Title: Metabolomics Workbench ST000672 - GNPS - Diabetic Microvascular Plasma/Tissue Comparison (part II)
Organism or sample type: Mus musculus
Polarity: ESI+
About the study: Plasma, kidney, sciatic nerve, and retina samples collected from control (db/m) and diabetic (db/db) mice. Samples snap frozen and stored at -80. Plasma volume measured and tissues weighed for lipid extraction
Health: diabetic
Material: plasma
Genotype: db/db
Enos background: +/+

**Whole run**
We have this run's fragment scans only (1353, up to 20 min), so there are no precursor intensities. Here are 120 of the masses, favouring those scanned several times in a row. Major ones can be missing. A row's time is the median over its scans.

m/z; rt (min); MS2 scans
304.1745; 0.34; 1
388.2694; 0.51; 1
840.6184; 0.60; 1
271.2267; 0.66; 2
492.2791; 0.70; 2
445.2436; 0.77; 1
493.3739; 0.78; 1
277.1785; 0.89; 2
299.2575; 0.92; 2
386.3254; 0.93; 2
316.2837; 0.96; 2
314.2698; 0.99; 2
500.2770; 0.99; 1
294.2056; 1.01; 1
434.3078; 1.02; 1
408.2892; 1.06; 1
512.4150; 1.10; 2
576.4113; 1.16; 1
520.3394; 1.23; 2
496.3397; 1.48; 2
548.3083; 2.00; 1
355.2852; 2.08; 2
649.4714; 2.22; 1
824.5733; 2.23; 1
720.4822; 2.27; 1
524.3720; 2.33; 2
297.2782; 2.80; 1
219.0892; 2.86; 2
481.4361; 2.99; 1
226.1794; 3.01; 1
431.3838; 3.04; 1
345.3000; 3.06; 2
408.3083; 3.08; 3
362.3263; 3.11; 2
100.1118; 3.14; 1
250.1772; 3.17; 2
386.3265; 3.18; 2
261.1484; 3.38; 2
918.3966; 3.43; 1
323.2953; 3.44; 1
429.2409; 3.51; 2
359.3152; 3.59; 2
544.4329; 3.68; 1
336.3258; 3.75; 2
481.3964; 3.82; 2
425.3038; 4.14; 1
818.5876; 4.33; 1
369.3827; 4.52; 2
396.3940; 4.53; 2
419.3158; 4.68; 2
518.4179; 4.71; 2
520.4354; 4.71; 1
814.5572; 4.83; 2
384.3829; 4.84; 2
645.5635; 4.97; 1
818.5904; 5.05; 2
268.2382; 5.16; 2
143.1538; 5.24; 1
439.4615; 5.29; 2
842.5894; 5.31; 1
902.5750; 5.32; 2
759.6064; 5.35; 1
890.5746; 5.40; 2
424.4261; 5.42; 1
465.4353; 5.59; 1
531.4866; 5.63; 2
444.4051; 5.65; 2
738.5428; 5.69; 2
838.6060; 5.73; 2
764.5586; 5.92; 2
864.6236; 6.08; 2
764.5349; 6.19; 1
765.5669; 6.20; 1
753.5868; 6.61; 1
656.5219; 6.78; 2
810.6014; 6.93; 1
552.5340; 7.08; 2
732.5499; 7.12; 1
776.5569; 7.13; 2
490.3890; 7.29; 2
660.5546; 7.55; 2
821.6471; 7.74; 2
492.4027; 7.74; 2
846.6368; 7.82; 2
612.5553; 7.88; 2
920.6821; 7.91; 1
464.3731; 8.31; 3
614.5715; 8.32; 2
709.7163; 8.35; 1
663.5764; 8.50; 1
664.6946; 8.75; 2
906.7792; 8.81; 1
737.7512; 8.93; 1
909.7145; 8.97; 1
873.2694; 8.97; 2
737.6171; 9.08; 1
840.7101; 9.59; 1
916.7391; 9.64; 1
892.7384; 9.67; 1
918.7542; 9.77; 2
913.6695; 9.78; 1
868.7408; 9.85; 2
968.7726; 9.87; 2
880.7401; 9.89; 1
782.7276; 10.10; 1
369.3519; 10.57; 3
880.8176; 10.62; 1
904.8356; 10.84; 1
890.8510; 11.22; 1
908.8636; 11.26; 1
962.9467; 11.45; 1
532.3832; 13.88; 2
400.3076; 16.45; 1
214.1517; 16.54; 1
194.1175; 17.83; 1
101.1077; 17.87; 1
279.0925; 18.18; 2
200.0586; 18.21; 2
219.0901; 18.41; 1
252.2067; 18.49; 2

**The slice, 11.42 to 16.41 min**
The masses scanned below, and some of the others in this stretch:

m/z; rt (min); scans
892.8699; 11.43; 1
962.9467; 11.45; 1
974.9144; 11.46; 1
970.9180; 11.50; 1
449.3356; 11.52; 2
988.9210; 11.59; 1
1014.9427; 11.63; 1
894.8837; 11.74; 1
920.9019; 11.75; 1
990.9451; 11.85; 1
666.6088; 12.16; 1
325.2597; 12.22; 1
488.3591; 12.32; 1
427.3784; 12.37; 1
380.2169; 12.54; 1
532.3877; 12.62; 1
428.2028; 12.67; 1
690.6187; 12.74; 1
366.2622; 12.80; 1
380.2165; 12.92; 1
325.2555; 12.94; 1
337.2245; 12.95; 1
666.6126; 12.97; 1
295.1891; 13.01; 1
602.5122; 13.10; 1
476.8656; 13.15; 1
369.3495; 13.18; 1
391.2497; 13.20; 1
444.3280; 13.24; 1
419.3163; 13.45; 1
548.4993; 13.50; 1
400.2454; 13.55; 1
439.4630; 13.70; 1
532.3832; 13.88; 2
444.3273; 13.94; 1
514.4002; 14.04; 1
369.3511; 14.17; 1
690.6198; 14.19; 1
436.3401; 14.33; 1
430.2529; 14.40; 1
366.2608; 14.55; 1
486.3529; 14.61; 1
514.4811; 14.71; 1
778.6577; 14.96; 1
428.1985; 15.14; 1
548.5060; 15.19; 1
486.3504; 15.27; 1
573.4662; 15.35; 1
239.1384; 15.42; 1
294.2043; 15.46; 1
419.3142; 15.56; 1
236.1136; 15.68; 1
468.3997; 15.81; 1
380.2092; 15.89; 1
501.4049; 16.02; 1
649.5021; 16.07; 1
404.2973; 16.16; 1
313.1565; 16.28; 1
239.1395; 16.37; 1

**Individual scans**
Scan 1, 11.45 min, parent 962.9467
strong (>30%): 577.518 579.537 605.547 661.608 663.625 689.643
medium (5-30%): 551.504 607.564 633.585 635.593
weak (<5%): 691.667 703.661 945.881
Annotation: Tentative composition C62H124NO5+.

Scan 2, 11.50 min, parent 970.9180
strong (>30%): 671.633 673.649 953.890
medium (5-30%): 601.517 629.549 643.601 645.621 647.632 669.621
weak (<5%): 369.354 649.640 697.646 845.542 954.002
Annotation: Precursor loses NH3 to 953.890. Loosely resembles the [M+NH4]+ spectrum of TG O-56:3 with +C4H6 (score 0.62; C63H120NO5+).

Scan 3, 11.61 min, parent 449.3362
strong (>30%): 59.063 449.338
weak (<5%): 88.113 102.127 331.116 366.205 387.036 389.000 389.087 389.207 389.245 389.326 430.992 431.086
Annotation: Fragments with one fitting formula: 102.127 C6H16N+, 88.113 C5H14N+.

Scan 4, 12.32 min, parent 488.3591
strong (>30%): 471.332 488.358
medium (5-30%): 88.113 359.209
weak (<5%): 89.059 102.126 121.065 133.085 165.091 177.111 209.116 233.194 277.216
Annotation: Tentatively CC(C)(C)CC(C)(C)c1ccc(OCCOCCOCCOCCOCCOCCO)cc1 or a related isomer (C26H46O7, [M+NH4]+). Confidence 0.53. Class: Benzene and substituted derivatives.
Peaks:
- 121.065 C8H9O+
- 165.091 C10H13O2+
- 359.209 C18H31O7+ loss of C8H19N
- 471.332 C26H47O7+ loss of NH3
- 488.358 C26H50NO7+ precursor
Ranked candidates for C26H46O7 [M+NH4]+:
- 0.45 CC(C)(C)CC(C)(C)c1ccc(OCCOCCOCCOCCOCCOCCO)cc1
- 0.55 not listed

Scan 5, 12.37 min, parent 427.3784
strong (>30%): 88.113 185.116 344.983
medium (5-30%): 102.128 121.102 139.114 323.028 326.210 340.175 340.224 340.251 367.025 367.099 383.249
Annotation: Fragments with one fitting formula: 121.102 C9H13+, 102.128 C6H16N+, 88.113 C5H14N+.

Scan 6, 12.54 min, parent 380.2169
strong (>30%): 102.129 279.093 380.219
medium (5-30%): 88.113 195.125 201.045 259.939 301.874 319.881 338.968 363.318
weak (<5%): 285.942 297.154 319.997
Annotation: Fragments with one fitting formula: 102.129 C6H16N+, 88.113 C5H14N+.

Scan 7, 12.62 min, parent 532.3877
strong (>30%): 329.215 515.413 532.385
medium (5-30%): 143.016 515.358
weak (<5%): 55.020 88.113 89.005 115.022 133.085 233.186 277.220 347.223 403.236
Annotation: Tentative composition C28H54NO8+.

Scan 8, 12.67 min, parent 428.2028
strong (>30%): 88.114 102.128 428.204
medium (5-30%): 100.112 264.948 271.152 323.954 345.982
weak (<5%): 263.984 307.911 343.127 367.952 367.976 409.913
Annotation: Fragments with one fitting formula: 102.128 C6H16N+, 100.112 C6H14N+.

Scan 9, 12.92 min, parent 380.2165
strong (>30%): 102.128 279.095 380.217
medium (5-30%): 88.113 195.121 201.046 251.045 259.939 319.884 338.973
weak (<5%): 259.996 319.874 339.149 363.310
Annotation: Fragments with one fitting formula: 102.128 C6H16N+, 88.113 C5H14N+. Ranked ion formulas (unconfirmed): C23H30N3S+ 0.13.

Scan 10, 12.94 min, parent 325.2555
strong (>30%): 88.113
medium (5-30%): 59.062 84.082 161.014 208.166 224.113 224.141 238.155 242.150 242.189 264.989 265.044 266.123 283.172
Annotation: Fragments with one fitting formula: 88.113 C5H14N+.

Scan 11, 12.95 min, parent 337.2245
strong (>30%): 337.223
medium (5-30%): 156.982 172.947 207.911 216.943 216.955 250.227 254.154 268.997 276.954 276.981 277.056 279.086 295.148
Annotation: Unknown.

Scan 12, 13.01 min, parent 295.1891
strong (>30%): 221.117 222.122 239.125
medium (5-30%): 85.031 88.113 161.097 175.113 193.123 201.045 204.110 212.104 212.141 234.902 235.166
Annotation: Fragments with one fitting formula: 88.113 C5H14N+.

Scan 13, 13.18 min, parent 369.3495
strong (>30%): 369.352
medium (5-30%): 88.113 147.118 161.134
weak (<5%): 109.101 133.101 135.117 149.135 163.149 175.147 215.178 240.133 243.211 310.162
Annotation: Tentative composition C27H45+.

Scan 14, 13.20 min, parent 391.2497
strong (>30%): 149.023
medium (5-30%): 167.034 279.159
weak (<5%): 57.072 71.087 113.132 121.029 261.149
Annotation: Ranked ion formulas (unconfirmed): C23H35O5+ 0.35.

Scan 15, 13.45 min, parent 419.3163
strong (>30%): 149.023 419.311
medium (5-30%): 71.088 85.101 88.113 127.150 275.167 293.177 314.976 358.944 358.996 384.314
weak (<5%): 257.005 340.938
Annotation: Fragments with one fitting formula: 88.113 C5H14N+, 85.101 C6H13+.

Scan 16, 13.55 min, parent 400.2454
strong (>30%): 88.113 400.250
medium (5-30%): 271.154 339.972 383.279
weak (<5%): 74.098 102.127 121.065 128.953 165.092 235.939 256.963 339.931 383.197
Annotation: Fragments with one fitting formula: 88.113 C5H14N+. Ranked ion formulas (unconfirmed): C17H39NO7P+ 0.22.

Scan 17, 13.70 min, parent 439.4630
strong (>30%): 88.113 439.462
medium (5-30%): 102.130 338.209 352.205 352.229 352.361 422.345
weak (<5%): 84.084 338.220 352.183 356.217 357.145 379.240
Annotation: Fragments with one fitting formula: 88.113 C5H14N+. Ranked ion formulas (unconfirmed): C28H59N2O+ 0.09.

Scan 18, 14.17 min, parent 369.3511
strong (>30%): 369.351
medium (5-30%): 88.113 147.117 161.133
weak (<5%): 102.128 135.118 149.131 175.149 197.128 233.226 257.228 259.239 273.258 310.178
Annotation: Fragments with one fitting formula: 161.133 C12H17+, 147.117 C11H15+, 102.128 C6H16N+, 88.113 C5H14N+.

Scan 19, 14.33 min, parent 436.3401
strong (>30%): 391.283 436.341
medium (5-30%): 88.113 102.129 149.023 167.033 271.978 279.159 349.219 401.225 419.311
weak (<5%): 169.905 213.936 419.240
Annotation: Precursor loses C2H7N to 391.283. Fragments with one fitting formula: 88.113 C5H14N+.

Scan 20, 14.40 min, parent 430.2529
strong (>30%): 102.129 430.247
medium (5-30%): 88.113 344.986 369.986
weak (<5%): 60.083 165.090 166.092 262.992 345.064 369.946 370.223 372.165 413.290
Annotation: Fragments with one fitting formula: 102.129 C6H16N+, 88.113 C5H14N+. Ranked ion formulas (unconfirmed): C32H32N+ 0.10.

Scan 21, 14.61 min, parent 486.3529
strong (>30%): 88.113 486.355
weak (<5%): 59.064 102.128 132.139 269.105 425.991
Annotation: Fragments with one fitting formula: 102.128 C6H16N+, 88.113 C5H14N+.

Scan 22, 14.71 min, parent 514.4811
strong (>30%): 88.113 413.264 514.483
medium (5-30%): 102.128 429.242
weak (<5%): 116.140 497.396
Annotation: Fragments with one fitting formula: 102.128 C6H16N+, 88.113 C5H14N+.

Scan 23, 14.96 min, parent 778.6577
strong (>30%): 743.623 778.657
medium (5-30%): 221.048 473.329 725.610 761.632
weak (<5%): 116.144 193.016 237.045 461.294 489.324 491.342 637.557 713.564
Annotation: Precursor loses NH3 to 761.632, H2O + NH3 to 743.623. Fragments with one fitting formula: 116.144 C7H18N+.

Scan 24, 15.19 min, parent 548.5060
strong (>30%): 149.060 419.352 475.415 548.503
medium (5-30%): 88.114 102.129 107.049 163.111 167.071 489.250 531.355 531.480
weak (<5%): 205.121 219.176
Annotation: Likely Irganox 1076, CCCCCCCCCCCCCCCCCCOC(=O)CCc1cc(C(C)(C)C)c(O)c(C(C)(C)C)c1 or a close isomer (C35H62O3, [M+NH4]+). Confidence 0.87. Class: Fatty Acyls.
Peaks:
- 107.049 C7H7O+
- 149.060 C9H9O2+
- 163.111 C11H15O+
- 167.071 C9H11O3+
- 419.352 C27H47O3+ loss of C8H19N
- 475.415 C31H55O3+ loss of C4H11N
- 531.480 C35H63O3+ loss of NH3
- 548.503 C35H66NO3+ precursor
Ranked candidates for C35H62O3 [M+NH4]+:
- 0.38 Irganox 1076, CCCCCCCCCCCCCCCCCCOC(=O)CCc1cc(C(C)(C)C)c(O)c(C(C)(C)C)c1
- 0.03 octadecyl 3-(2,3-ditert-butyl-4-hydroxyphenyl)propanoate, CCCCCCCCCCCCCCCCCCOC(=O)CCc1ccc(O)c(C(C)(C)C)c1C(C)(C)C
- 0.59 not listed

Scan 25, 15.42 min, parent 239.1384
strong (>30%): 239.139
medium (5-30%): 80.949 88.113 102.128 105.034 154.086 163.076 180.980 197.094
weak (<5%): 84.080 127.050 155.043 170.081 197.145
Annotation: Fragments with one fitting formula: 127.050 C5H7N2O2+, 102.128 C6H16N+, 88.113 C5H14N+, 84.080 C5H10N+. Ranked ion formulas (unconfirmed): C12H19N2O3+ 0.27.

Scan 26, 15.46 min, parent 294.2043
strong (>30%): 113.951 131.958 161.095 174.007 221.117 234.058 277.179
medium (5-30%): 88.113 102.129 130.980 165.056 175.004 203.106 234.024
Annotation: Precursor loses NH3 to 277.179. Fragments with one fitting formula: 102.129 C6H16N+, 88.113 C5H14N+.

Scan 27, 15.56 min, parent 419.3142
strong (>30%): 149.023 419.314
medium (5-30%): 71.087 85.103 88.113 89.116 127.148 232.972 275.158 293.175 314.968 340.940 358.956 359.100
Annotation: Fragments with one fitting formula: 127.148 C9H19+, 88.113 C5H14N+.

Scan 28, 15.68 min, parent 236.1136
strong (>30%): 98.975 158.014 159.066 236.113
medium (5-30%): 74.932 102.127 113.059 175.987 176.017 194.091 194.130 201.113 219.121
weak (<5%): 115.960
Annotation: Likely triacetin, CC(=O)OCC(COC(C)=O)OC(C)=O or a close isomer (C9H14O6, [M+NH4]+).

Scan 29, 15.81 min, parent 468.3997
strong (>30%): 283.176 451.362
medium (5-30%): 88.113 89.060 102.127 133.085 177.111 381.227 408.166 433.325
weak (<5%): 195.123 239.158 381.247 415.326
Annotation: Fragments with one fitting formula: 102.127 C6H16N+, 89.060 C4H9O2+.

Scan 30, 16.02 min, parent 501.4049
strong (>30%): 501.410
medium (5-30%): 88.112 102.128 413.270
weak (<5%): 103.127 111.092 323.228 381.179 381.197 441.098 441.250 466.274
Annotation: Fragments with one fitting formula: 111.092 C6H11N2+, 102.128 C6H16N+, 88.112 C5H14N+.

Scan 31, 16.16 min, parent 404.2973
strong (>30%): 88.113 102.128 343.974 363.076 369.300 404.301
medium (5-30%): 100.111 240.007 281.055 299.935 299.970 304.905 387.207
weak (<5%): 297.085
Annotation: Fragments with one fitting formula: 102.128 C6H16N+, 100.111 C6H14N+, 88.113 C5H14N+.

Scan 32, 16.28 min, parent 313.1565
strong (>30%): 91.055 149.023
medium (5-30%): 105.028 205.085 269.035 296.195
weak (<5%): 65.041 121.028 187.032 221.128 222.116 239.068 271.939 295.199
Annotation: Fragments with one fitting formula: 91.055 C7H7+. Ranked ion formulas (unconfirmed): C16H26O4P+ 0.35; C18H21N2O3+ 0.13.

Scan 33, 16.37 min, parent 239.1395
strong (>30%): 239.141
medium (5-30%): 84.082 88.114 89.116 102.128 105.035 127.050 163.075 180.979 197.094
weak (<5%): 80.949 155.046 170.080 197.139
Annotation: Tentative composition C12H19N2O3+. This spectrum alone may not be enough to confirm it. Confidence 0.71.
Peaks:
- 84.082 C5H10N+ loss of C7H9NO3
- 102.128 C6H16N+ loss of C6H3NO3
- 105.035 C7H5O+ loss of C5H14N2O2
- 127.050 C5H7N2O2+ loss of C7H12O
- 155.046 C6H7N2O3+ loss of C6H12
- 163.075 C10H11O2+ loss of C2H8N2O
- 170.080 C8H12NO3+ loss of C4H7N
- 197.094 C9H13N2O3+ loss of C3H6
- 239.141 C12H19N2O3+ precursor
Ranked candidates for C12H15NO3 [M+NH4]+:
- 0.23 Carbofuran, CNC(=O)Oc1cccc2c1OC(C)(C)C2
- 0.77 not listed

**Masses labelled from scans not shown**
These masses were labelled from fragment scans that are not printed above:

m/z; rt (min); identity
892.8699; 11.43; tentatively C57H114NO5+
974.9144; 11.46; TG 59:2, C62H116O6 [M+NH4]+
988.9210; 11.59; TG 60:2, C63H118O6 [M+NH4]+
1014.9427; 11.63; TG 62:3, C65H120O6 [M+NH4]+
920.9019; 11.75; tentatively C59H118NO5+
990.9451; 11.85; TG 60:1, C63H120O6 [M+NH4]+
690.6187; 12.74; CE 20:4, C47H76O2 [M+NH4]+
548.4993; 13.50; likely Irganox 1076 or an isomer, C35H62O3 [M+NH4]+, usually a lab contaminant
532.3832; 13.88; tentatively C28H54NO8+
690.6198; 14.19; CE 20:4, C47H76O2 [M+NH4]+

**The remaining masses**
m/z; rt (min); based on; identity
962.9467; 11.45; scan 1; tentatively C62H124NO5+
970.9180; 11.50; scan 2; unknown
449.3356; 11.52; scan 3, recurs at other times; unknown (perhaps background, or a peak's tail)
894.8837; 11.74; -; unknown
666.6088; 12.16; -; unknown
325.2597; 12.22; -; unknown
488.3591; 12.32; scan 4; tentatively CC(C)(C)CC(C)(C)c1ccc(OCCOCCOCCOCCOCCOCCO)cc1 or an isomer, C26H46O7 [M+NH4]+, usually a lab contaminant
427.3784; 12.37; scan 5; unknown
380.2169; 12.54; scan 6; unknown
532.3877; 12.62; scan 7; tentatively C28H54NO8+
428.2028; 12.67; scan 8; unknown
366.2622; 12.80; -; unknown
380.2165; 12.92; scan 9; unknown
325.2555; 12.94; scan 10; unknown
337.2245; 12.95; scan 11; unknown
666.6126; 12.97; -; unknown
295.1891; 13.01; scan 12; unknown
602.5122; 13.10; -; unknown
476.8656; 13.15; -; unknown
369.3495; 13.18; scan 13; tentatively C27H45+
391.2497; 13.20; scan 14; unknown
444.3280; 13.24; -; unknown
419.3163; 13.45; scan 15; unknown
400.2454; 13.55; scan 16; unknown
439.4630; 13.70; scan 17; unknown
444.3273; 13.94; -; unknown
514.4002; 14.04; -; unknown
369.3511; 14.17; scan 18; unknown
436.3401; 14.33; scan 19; unknown
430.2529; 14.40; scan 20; unknown
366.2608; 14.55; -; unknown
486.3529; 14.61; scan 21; unknown
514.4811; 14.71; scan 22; unknown
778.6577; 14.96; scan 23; unknown
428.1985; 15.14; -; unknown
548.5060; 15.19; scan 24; likely Irganox 1076 or an isomer, C35H62O3 [M+NH4]+, usually a lab contaminant
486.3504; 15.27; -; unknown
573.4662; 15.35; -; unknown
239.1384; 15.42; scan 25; unknown
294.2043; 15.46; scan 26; unknown
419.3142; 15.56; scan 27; unknown
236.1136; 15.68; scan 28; likely triacetin or an isomer, C9H14O6 [M+NH4]+
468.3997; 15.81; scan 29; unknown
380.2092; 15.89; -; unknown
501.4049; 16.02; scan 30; unknown
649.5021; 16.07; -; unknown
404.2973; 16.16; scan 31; unknown
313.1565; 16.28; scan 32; unknown
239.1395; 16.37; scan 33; tentatively C12H19N2O3+